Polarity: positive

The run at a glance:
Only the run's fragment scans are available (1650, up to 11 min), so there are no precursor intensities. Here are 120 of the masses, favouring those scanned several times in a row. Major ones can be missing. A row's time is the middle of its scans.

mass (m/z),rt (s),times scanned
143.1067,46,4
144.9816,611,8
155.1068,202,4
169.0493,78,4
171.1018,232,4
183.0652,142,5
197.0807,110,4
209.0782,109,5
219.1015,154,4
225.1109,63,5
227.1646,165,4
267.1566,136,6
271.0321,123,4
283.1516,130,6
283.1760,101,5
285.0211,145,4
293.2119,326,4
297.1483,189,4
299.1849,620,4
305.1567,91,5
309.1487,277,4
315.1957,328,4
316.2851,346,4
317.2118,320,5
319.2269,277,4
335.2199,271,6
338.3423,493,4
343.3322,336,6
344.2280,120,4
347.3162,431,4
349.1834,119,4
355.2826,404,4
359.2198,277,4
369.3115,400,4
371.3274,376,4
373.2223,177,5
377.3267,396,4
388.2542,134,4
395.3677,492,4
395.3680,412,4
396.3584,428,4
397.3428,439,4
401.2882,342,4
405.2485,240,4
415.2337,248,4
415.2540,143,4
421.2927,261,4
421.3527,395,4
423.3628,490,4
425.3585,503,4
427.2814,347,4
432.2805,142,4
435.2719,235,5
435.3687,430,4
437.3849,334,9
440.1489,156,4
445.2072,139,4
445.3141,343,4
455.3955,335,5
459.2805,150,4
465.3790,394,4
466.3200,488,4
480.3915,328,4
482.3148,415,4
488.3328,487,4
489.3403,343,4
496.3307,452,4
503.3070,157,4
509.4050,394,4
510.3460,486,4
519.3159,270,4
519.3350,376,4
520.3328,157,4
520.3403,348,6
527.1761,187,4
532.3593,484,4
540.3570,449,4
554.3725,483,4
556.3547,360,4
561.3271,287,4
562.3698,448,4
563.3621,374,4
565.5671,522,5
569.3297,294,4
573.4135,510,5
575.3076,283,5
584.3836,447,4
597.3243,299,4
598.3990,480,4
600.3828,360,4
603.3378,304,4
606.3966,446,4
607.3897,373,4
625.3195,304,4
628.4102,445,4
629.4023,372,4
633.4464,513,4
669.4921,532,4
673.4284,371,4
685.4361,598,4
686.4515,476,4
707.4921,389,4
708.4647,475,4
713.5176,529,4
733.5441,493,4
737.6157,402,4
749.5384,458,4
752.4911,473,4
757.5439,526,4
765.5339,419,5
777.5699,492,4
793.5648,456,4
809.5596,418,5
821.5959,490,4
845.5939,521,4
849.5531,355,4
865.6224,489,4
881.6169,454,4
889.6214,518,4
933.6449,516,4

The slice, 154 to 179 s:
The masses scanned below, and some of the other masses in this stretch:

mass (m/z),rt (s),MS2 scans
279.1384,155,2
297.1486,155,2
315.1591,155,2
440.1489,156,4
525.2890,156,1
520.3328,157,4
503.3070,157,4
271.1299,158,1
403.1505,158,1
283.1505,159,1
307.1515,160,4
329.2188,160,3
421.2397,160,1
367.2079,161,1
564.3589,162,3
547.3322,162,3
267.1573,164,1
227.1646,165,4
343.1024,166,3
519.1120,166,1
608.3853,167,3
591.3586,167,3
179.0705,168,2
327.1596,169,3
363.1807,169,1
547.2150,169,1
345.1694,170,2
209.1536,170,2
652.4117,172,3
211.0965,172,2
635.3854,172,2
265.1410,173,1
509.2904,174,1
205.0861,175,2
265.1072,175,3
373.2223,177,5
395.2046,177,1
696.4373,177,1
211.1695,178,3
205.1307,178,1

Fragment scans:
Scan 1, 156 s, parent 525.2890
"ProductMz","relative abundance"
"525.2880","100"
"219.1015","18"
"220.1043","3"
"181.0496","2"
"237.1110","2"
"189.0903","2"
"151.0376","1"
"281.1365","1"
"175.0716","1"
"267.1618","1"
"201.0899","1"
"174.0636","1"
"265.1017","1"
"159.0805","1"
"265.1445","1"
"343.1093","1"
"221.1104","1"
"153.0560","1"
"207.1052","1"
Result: [M+Na]+ of C22H46O12, probably undecaethylene glycol, OCCOCCOCCOCCOCCOCCOCCOCCOCCOCCOCCO. This ion alone may not settle the call. Confidence 0.75.
Peaks: 181.0496: C9H9O4+; 189.0903: C12H13O2+; 201.0899: C13H13O2+; 219.1015: C13H15O3+; 237.1110: C13H17O4+; 525.2880: C22H46NaO12+ (precursor)

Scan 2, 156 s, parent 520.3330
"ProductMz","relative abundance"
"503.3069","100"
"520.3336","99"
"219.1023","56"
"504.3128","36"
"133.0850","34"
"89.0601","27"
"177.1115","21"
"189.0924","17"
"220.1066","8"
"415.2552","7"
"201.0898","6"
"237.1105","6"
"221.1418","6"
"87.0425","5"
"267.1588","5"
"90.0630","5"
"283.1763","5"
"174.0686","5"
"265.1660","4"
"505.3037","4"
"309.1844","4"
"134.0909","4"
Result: Comes out with scan 1, and the two masses fit one molecule, C22H46O12, as [M+Na]+ there and [M+NH4]+ here. [M+NH4]+ of C22H46O12, probably undecaethylene glycol, OCCOCCOCCOCCOCCOCCOCCOCCOCCOCCOCCO. Confidence 0.82. Likely class: Organooxygen compounds.
Possible structures for C22H46O12 [M+NH4]+ (probability): undecaethylene glycol, OCCOCCOCCOCCOCCOCCOCCOCCOCCOCCOCCO 82%; other 18%
Peaks: 89.0601: C4H9O2+ (*CCOCCO); 133.0850: C6H13O3+ (*CCOCCOCCO); 177.1115: C8H17O4+ (*CCOCCOCCOCCO); 201.0898: C13H13O2+; 267.1588: C15H23O4+; 503.3069: C22H47O12+ (NH3 lost); 520.3336: C22H50NO12+ (precursor)

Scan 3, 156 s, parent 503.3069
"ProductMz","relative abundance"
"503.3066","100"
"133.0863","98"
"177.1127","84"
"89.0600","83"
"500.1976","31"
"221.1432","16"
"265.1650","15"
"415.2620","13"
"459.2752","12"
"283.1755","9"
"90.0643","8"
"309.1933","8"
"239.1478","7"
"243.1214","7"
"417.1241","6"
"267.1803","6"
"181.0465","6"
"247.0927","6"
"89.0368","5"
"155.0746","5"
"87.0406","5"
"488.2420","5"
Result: Comes out with scan 1, and together they fit one molecule, C22H46O12, as [M+Na]+ there and [M+H]+ here. [M+H]+ of C22H46O12, probably undecaethylene glycol, OCCOCCOCCOCCOCCOCCOCCOCCOCCOCCOCCO. Confidence 0.78. Likely class: Organooxygen compounds. This scan alone may not settle the call.
Possible structures for C22H46O12 [M+H]+ (probability): undecaethylene glycol, OCCOCCOCCOCCOCCOCCOCCOCCOCCOCCOCCO 78%; other 22%
Peaks: 89.0600: C4H9O2+ (*CCOCCO); 133.0863: C6H13O3+ (*CCOCCOCCO); 177.1127: C8H17O4+ (*CCOCCOCCOCCO); 239.1478: C10H23O6+ (*OCCOCCOCCOCCOCCO); 243.1214: C12H19O5+; 265.1650: C12H25O6+ (*CCOCCOCCOCCOCCOCCO); 267.1803: C12H27O6+ (*CCOCCOCCOCCOCCOCCO); 283.1755: C12H27O7+ (*OCCOCCOCCOCCOCCOCCO); 503.3066: C22H47O12+ (precursor)

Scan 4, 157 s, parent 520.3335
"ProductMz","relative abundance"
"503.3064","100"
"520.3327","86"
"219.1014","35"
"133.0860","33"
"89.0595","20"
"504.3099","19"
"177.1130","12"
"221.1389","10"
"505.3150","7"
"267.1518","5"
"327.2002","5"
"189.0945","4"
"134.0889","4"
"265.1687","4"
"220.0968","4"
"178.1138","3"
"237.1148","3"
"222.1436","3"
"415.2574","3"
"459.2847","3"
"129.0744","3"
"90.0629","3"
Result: Elutes with scan 1, and together they fit one molecule, C22H46O12, as [M+Na]+ there and [M+NH4]+ here. [M+NH4]+ of C22H46O12, probably undecaethylene glycol, OCCOCCOCCOCCOCCOCCOCCOCCOCCOCCOCCO. Confidence 0.84. Likely class: Organooxygen compounds.
Possible structures for C22H46O12 [M+NH4]+ (probability): undecaethylene glycol, OCCOCCOCCOCCOCCOCCOCCOCCOCCOCCOCCO 84%; other 16%
Peaks: 89.0595: C4H9O2+ (*CCOCCO); 133.0860: C6H13O3+ (*CCOCCOCCO); 219.1014: C13H15O3+; 221.1389: C10H21O5+ (*CCOCCOCCOCCOCCO); 327.2002: C14H31O8+ (*OCCOCCOCCOCCOCCOCCOCCO); 503.3064: C22H47O12+ (NH3 lost); 520.3327: C22H50NO12+ (precursor)

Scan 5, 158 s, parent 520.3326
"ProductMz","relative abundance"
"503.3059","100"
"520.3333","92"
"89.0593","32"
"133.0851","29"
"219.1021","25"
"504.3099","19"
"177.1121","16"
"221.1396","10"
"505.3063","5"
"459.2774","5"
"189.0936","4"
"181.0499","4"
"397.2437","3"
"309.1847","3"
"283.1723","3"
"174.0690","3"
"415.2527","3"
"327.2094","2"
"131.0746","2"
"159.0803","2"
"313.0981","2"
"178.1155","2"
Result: Appears at about the same time as scan 1, and the two masses fit one molecule, C22H46O12, as [M+Na]+ there and [M+NH4]+ here. [M+NH4]+ of C22H46O12, probably undecaethylene glycol, OCCOCCOCCOCCOCCOCCOCCOCCOCCOCCOCCO. Confidence 0.84. Likely class: Organooxygen compounds.
Possible structures for C22H46O12 [M+NH4]+ (probability): undecaethylene glycol, OCCOCCOCCOCCOCCOCCOCCOCCOCCOCCOCCO 84%; other 16%
Peaks: 89.0593: C4H9O2+ (*CCOCCO); 133.0851: C6H13O3+ (*CCOCCOCCO); 177.1121: C8H17O4+ (*CCOCCOCCOCCO); 219.1021: C13H15O3+; 459.2774: C20H43O11+ (*OCCOCCOCCOCCOCCOCCOCCOCCOCCOCCO); 503.3059: C22H47O12+ (NH3 lost); 520.3333: C22H50NO12+ (precursor)

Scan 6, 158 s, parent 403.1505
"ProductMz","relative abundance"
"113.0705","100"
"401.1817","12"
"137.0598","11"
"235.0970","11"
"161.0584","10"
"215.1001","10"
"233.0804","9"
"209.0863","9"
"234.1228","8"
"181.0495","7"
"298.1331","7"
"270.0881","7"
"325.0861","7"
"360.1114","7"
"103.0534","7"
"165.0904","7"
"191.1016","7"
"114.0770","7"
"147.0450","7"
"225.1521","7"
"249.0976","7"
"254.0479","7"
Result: Small ions: 137.0598 C8H9O2+, 113.0705 C5H9N2O+, 103.0534 C8H7+. No confident formula. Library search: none.

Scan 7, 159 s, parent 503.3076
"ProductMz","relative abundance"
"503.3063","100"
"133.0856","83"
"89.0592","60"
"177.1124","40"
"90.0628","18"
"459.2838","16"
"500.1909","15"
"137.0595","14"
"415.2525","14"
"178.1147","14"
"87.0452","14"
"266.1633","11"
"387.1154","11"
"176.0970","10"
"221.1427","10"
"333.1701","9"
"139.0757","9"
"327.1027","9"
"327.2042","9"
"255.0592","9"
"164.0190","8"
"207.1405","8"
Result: Comes out with scan 1, and the two masses fit one molecule, C22H46O12, as [M+Na]+ there and [M+H]+ here. [M+H]+ of C22H46O12, probably undecaethylene glycol, OCCOCCOCCOCCOCCOCCOCCOCCOCCOCCOCCO. Confidence 0.83. Likely class: Organooxygen compounds.
Possible structures for C22H46O12 [M+H]+ (probability): undecaethylene glycol, OCCOCCOCCOCCOCCOCCOCCOCCOCCOCCOCCO 83%; other 17%
Peaks: 89.0592: C4H9O2+ (*CCOCCO); 133.0856: C6H13O3+ (*CCOCCOCCO); 137.0595: C8H9O2+; 139.0757: C8H11O2+; 177.1124: C8H17O4+ (*CCOCCOCCOCCO); 415.2525: C18H39O10+ (*OCCOCCOCCOCCOCCOCCOCCOCCOCCO); 503.3063: C22H47O12+ (precursor)

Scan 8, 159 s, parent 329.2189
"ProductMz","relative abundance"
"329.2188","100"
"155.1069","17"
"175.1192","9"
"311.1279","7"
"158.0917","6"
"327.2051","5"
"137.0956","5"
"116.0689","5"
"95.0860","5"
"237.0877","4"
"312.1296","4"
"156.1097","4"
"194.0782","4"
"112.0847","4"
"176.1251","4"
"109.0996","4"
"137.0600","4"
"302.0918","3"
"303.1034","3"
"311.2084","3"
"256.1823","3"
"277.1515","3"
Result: Best ion formula, uncertain: C15H29N4O4+. This scan alone may not settle the call.

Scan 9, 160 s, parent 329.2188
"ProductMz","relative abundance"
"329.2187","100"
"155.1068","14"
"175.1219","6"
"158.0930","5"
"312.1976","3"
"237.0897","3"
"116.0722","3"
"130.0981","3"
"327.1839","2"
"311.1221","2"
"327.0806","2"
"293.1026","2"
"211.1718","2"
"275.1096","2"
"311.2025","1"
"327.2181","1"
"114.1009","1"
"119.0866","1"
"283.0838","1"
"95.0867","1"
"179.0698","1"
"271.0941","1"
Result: Ion C15H29N4O4+, likely [M+H]+ of C15H28N4O4; structure open. Confidence 0.80. Likely class: Carboxylic acids and derivatives.
Peaks: 130.0981: C5H12N3O+ (C10H17NO3 lost); 155.1068: C9H15O2+ (C6H14N4O2 lost); 158.0930: C6H12N3O2+ (C9H17NO2 lost); 175.1219: C11H15N2+; 179.0698: C10H11O3+; 329.2187: C15H29N4O4+ (precursor)

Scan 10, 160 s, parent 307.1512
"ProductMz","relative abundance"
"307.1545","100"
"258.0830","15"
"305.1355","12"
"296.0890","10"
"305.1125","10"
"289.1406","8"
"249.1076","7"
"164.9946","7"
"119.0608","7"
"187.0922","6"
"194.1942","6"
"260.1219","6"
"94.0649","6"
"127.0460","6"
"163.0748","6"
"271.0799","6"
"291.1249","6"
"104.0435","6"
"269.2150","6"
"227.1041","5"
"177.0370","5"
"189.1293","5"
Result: Neutral losses: H2O to 289.1406. Small ions: 94.0649 C6H8N+. No confident formula. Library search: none.

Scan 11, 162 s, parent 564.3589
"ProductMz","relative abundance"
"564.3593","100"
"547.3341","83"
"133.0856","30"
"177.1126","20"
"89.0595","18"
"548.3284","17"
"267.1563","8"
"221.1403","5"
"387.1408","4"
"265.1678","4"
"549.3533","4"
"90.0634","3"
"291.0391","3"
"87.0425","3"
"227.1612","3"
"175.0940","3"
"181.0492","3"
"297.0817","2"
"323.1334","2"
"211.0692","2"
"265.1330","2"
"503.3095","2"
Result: The ion is C24H54NO13+. Confidence 1.00. Likely class: Organooxygen compounds.
Peaks: 89.0595: C4H9O2+; 133.0856: C6H13O3+; 177.1126: C8H17O4+; 548.3284: C23H50NO13+ (CH4 lost); 564.3593: C24H54NO13+ (precursor)

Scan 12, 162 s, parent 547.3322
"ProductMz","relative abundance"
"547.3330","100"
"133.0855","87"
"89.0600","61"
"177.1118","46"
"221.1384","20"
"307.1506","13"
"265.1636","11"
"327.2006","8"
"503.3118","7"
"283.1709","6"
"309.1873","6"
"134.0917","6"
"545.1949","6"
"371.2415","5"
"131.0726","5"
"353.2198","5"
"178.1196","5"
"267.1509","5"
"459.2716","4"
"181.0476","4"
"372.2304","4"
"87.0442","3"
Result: [M+H]+ of C24H50O13; best candidate, uncertain: dodecaethylene glycol, OCCOCCOCCOCCOCCOCCOCCOCCOCCOCCOCCOCCO. Confidence 0.69. Likely class: Organooxygen compounds.
Possible structures for C24H50O13 [M+H]+ (probability): dodecaethylene glycol, OCCOCCOCCOCCOCCOCCOCCOCCOCCOCCOCCOCCO 69%; other 31%
Peaks: 89.0600: C4H9O2+; 133.0855: C6H13O3+; 177.1118: C8H17O4+; 221.1384: C10H21O5+; 265.1636: C12H25O6+; 327.2006: C14H31O8+; 547.3330: C24H51O13+ (precursor)

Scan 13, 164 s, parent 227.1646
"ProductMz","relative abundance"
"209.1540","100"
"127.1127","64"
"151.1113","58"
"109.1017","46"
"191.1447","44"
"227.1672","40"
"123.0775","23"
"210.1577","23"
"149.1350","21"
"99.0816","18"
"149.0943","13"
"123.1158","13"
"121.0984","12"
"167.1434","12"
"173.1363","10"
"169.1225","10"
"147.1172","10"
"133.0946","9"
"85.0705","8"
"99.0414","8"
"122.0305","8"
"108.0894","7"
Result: Ion C13H23O3+, likely [M+H]+ of C13H22O3; structure open.

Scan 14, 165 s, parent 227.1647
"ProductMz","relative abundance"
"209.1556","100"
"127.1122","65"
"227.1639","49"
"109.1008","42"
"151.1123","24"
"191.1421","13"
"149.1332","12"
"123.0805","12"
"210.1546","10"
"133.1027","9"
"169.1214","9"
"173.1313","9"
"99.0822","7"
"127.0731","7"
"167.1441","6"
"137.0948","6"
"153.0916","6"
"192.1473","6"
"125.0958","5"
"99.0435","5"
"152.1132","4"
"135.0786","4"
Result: Ion C13H23O3+, likely [M+H]+ of C13H22O3; structure open. This scan alone may not settle the call. Confidence 0.90.
Peaks: 99.0435: C5H7O2+ (C8H16O lost); 109.1008: C8H13+ (C5H10O3 lost); 123.0805: C8H11O+ (C5H12O2 lost); 125.0958: C8H13O+ (C5H10O2 lost); 127.1122: C8H15O+ (C5H8O2 lost); 151.1123: C10H15O+ (C3H8O2 lost); 153.0916: C9H13O2+ (C4H10O lost); 169.1214: C10H17O2+ (C3H6O lost); 173.1313: C13H17+ (3 H2O lost); 191.1421: C13H19O+ (2 H2O lost); 227.1639: C13H23O3+ (precursor)

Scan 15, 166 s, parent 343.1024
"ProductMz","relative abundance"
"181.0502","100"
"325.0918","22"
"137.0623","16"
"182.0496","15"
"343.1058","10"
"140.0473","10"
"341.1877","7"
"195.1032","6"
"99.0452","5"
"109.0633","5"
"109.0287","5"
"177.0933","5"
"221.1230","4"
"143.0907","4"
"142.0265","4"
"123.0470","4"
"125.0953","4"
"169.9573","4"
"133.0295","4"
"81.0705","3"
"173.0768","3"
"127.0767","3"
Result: Ion C15H19O9+, likely [M+H]+ of C15H18O9; structure open. Confidence 0.81.
Peaks: 109.0287: C6H5O2+; 140.0473: C7H8O3+•; 181.0502: C9H9O4+ (C6H10O5 lost); 325.0918: C15H17O8+ (H2O lost); 343.1058: C15H19O9+ (precursor)

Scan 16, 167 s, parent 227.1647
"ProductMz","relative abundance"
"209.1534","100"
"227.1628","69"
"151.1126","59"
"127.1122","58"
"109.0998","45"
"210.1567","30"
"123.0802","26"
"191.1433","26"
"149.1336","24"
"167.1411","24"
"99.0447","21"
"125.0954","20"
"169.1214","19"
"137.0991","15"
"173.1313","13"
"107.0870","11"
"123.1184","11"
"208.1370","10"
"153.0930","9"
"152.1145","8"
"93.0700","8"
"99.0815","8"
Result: Ion C13H23O3+, likely [M+H]+ of C13H22O3; structure open. This scan alone may not settle the call. Confidence 0.90.
Peaks: 93.0700: C7H9+ (C6H14O3 lost); 99.0447: C5H7O2+ (C8H16O lost); 123.0802: C8H11O+ (C5H12O2 lost); 125.0954: C8H13O+ (C5H10O2 lost); 127.1122: C8H15O+ (C5H8O2 lost); 169.1214: C10H17O2+ (C3H6O lost); 173.1313: C13H17+ (3 H2O lost); 191.1433: C13H19O+ (2 H2O lost); 209.1534: C13H21O2+ (H2O lost); 227.1628: C13H23O3+ (precursor)

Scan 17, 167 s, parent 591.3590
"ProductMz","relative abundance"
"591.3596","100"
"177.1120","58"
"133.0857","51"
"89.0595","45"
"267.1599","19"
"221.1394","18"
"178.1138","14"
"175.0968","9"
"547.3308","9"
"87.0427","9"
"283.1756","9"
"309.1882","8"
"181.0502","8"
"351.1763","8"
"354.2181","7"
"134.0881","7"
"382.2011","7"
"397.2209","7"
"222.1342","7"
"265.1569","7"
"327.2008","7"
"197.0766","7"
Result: [M+H]+ of C26H54O14, probably HO-PEG13-OH, OCCOCCOCCOCCOCCOCCOCCOCCOCCOCCOCCOCCOCCO. Confidence 0.83. Likely class: Organooxygen compounds.
Possible structures for C26H54O14 [M+H]+ (probability): HO-PEG13-OH, OCCOCCOCCOCCOCCOCCOCCOCCOCCOCCOCCOCCOCCO 83%; other 17%
Peaks: 89.0595: C4H9O2+ (*CCOCCO); 133.0857: C6H13O3+ (*CCOCCOCCO); 175.0968: C8H15O4+; 177.1120: C8H17O4+ (*CCOCCOCCOCCO); 181.0502: C9H9O4+; 283.1756: C12H27O7+ (*OCCOCCOCCOCCOCCOCCO); 327.2008: C14H31O8+ (*OCCOCCOCCOCCOCCOCCOCCO); 547.3308: C24H51O13+ (C2H4O lost); 591.3596: C26H55O14+ (precursor)

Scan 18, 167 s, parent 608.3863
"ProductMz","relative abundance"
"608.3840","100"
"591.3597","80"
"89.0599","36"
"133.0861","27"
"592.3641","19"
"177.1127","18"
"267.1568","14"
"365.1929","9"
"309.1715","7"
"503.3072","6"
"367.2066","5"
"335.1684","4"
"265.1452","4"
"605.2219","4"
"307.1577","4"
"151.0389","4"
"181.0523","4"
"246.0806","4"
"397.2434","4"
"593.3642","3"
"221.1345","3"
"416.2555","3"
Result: Appears at about the same time as scan 17, and the two masses fit one molecule, C26H54O14, as [M+H]+ there and [M+NH4]+ here. [M+NH4]+ of C26H54O14, probably HO-PEG13-OH, OCCOCCOCCOCCOCCOCCOCCOCCOCCOCCOCCOCCOCCO. Confidence 0.82. Likely class: Organooxygen compounds.
Possible structures for C26H54O14 [M+NH4]+ (probability): HO-PEG13-OH, OCCOCCOCCOCCOCCOCCOCCOCCOCCOCCOCCOCCOCCO 82%; other 18%
Peaks: 89.0599: C4H9O2+ (*CCOCCO); 133.0861: C6H13O3+ (*CCOCCOCCO); 151.0389: C8H7O3+; 177.1127: C8H17O4+ (*CCOCCOCCOCCO); 246.0806: C6H16NO9+; 503.3072: C22H47O12+ (*OCCOCCOCCOCCOCCOCCOCCOCCOCCOCCOCCO); 591.3597: C26H55O14+ (NH3 lost); 608.3840: C26H58NO14+ (precursor)

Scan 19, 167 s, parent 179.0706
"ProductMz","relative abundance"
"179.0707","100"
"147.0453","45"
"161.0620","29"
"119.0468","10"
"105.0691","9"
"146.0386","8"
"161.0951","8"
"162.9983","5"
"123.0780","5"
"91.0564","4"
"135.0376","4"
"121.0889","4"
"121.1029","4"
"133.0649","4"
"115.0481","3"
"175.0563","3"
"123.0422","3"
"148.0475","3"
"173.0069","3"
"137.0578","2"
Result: The ion is C10H11O3+. This scan alone may not settle the call.

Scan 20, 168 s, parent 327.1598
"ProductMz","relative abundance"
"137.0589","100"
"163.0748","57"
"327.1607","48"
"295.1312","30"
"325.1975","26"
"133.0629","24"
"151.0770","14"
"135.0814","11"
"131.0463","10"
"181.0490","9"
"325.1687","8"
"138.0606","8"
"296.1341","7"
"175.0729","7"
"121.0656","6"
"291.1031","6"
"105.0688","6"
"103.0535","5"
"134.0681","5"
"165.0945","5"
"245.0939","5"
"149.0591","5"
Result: The ion is C20H23O4+. This scan alone may not settle the call. Confidence 0.97.
Possible structures for C20H26O6 [M+H-2H2O]+ (probability): Secoisolariciresinol, COc1cc(CC(CO)C(CO)Cc2ccc(O)c(OC)c2)ccc1O 21%; other 79%
Peaks: 103.0535: C8H7+; 105.0688: C8H9+; 121.0656: C8H9O+; 137.0589: C8H9O2+ (C12H14O2 lost); 149.0591: C9H9O2+ (C11H14O2 lost); 163.0748: C10H11O2+ (C10H12O2 lost); 181.0490: C9H9O4+ (C11H14 lost); 295.1312: C19H19O3+ (CH4O lost); 327.1607: C20H23O4+ (precursor)

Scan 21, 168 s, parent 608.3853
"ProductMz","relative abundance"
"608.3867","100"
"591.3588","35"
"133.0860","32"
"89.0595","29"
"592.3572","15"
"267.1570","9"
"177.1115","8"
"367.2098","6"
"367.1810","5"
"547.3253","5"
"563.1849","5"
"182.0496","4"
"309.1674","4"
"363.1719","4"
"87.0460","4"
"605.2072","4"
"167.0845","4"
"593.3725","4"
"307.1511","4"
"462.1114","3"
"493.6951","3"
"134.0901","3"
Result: Comes out with scan 17, and the two masses fit one molecule, C26H54O14, as [M+H]+ there and [M+NH4]+ here. [M+NH4]+ of C26H54O14, probably HO-PEG13-OH, OCCOCCOCCOCCOCCOCCOCCOCCOCCOCCOCCOCCOCCO. Confidence 0.82. Likely class: Organooxygen compounds.
Possible structures for C26H54O14 [M+NH4]+ (probability): HO-PEG13-OH, OCCOCCOCCOCCOCCOCCOCCOCCOCCOCCOCCOCCOCCO 82%; other 18%
Peaks: 89.0595: C4H9O2+ (*CCOCCO); 133.0860: C6H13O3+ (*CCOCCOCCO); 167.0845: C13H11+; 177.1115: C8H17O4+ (*CCOCCOCCOCCO); 591.3588: C26H55O14+ (NH3 lost); 608.3867: C26H58NO14+ (precursor)

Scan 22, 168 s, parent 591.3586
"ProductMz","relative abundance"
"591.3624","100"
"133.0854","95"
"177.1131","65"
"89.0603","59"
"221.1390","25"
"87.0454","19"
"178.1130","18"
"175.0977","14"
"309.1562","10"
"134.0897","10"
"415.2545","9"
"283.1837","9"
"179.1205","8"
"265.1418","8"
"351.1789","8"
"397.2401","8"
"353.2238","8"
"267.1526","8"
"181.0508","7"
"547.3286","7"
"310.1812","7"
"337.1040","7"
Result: Small ions: 89.0603 C4H9O2+. No confident formula. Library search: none.

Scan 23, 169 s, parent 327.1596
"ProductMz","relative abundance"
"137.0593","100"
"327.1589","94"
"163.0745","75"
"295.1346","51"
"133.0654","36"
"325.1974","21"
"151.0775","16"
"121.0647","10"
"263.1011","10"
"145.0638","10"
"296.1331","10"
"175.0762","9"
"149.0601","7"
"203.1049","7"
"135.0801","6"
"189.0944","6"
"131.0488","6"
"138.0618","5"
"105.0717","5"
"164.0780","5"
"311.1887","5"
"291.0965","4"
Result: The ion is C20H23O4+. This scan alone may not settle the call. Confidence 0.97.
Peaks: 121.0647: C8H9O+; 131.0488: C9H7O+ (C11H16O3 lost); 133.0654: C9H9O+ (C11H14O3 lost); 135.0801: C9H11O+ (C11H12O3 lost); 137.0593: C8H9O2+ (C12H14O2 lost); 145.0638: C10H9O+ (C10H14O3 lost); 149.0601: C9H9O2+ (C11H14O2 lost); 163.0745: C10H11O2+ (C10H12O2 lost); 327.1589: C20H23O4+ (precursor)

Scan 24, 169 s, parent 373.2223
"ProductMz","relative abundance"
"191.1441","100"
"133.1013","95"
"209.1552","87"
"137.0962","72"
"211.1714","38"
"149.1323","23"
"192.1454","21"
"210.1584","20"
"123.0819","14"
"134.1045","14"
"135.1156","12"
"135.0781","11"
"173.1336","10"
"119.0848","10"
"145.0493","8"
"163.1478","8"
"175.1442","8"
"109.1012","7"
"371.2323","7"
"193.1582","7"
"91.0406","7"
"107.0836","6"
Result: The ion is C19H33O7+. This scan alone may not settle the call.

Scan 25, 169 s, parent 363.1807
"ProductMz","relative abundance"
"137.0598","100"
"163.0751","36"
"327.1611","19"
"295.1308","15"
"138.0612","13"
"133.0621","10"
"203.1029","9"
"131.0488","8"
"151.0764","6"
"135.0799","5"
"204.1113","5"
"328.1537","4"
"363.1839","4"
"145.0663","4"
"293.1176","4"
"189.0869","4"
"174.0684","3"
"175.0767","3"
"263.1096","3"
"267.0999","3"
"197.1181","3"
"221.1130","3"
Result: Tentatively Secoisolariciresinol, COc1cc(CC(CO)C(CO)Cc2ccc(O)c(OC)c2)ccc1O or a related isomer (C20H26O6, [M+H]+). This scan alone may not settle the call. Confidence 0.52.
Possible structures for C20H26O6 [M+H]+ (probability): Secoisolariciresinol, COc1cc(CC(CO)C(CO)Cc2ccc(O)c(OC)c2)ccc1O 32%; Tetrahydrodehydrodiconiferyl alcohol, COc1cc(CC(CO)c2cc(CCCO)cc(OC)c2O)ccc1O 11%; COc1cc(CC(CO)C(CO)Cc2ccc(O)c(CO)c2)ccc1O 6%; other 51%
Peaks: 131.0488: C9H7O+; 135.0799: C9H11O+; 137.0598: C8H9O2+; 163.0751: C10H11O2+; 363.1839: C20H27O6+ (precursor)

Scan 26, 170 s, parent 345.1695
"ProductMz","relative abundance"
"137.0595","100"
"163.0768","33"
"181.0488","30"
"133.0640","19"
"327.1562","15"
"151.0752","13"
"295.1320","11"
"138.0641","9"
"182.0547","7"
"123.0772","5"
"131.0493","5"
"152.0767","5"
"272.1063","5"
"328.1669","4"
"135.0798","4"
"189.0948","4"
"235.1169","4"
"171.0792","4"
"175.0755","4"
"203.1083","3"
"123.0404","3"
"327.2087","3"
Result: Appears at about the same time as scan 25, and the two masses fit one molecule, C20H26O6, as [M+H]+ there and [M+H-H2O]+ here. [M+H-H2O]+ of C20H26O6; best candidate, uncertain: Secoisolariciresinol, COc1cc(CC(CO)C(CO)Cc2ccc(O)c(OC)c2)ccc1O. Confidence 0.58. Likely class: Dibenzylbutane lignans.
Possible structures (probability): Secoisolariciresinol, COc1cc(CC(CO)C(CO)Cc2ccc(O)c(OC)c2)ccc1O as [M+H-H2O]+ 58%; 3,4-Divanillyltetrahydrofuran, COc1cc(CC2COCC2Cc2ccc(O)c(OC)c2)ccc1O as [M+H]+ 20%; other 22%
Peaks: 131.0493: C9H7O+; 133.0640: C9H9O+; 137.0595: C8H9O2+; 151.0752: C9H11O2+ (C11H14O3 lost); 181.0488: C9H9O4+ (C11H16O lost); 295.1320: C19H19O3+

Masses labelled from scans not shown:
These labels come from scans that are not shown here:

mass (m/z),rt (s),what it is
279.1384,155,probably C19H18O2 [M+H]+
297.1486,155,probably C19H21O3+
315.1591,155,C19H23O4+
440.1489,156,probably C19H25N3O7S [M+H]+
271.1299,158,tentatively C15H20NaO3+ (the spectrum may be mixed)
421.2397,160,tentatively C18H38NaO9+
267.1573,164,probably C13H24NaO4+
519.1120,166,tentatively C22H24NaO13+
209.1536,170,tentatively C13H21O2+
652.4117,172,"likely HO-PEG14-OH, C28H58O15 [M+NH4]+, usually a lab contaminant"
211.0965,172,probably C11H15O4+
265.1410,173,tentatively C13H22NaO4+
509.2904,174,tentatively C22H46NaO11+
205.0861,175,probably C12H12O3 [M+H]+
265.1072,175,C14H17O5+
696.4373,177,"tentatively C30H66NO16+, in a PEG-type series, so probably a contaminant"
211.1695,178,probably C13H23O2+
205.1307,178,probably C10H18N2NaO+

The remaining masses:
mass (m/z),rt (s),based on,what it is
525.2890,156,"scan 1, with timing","probably [M+Na]+ of the molecule that gives 503.3070 (likely undecaethylene glycol), usually a lab contaminant"
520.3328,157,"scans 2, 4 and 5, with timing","probably [M+NH4]+ of the molecule that gives 503.3070 (likely undecaethylene glycol), usually a lab contaminant"
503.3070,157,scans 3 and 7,"likely undecaethylene glycol, C22H46O12 [M+H]+, usually a lab contaminant"
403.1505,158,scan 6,unlabelled
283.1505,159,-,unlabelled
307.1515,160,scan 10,unlabelled
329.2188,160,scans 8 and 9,probably C15H28N4O4 [M+H]+
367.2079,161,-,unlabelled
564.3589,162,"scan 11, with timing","probably [M+NH4]+ of the molecule that gives 547.3322 (tentatively dodecaethylene glycol), usually a lab contaminant"
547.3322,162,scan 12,"tentatively dodecaethylene glycol, C24H50O13 [M+H]+, usually a lab contaminant"
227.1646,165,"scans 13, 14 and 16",probably C13H22O3 [M+H]+
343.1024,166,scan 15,probably C15H18O9 [M+H]+
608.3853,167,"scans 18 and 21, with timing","probably [M+NH4]+ of the molecule that gives 591.3586 (likely HO-PEG13-OH), usually a lab contaminant"
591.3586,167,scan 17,"likely HO-PEG13-OH, C26H54O14 [M+H]+, usually a lab contaminant"
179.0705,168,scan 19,probably C10H11O3+
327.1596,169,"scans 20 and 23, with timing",probably [M+H-2H2O]+ of the molecule that gives 363.1807 (tentatively Secoisolariciresinol or an isomer)
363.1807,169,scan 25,"tentatively Secoisolariciresinol or an isomer, C20H26O6 [M+H]+"
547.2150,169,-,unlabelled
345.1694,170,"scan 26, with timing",probably [M+H-H2O]+ of the molecule that gives 363.1807 (tentatively Secoisolariciresinol or an isomer)
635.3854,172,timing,"probably [M+H]+ of the molecule that gives 652.4117 (likely HO-PEG14-OH), usually a lab contaminant"
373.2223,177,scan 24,probably C19H33O7+
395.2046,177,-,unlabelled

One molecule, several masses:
- At 157 s, 3 masses probably come from one molecule, likely undecaethylene glycol (C22H46O12), usually a lab contaminant: 503.3070 [M+H]+, 525.2890 [M+Na]+ and 520.3328 [M+NH4]+.
- At 162 s, 2 masses probably come from one molecule, tentatively dodecaethylene glycol (C24H50O13), usually a lab contaminant: 547.3322 [M+H]+ and 564.3589 [M+NH4]+.
- At 167 s, 2 masses probably come from one molecule, likely HO-PEG13-OH (C26H54O14), usually a lab contaminant: 591.3586 [M+H]+ and 608.3853 [M+NH4]+.
- At 169 s, 3 masses probably come from one molecule, tentatively Secoisolariciresinol or an isomer (C20H26O6): 363.1807 [M+H]+, 345.1694 [M+H-H2O]+ and 327.1596 [M+H-2H2O]+.
- At 172 s, 2 masses probably come from one molecule, likely HO-PEG14-OH (C28H58O15), usually a lab contaminant: 652.4117 [M+NH4]+ and 635.3854 [M+H]+.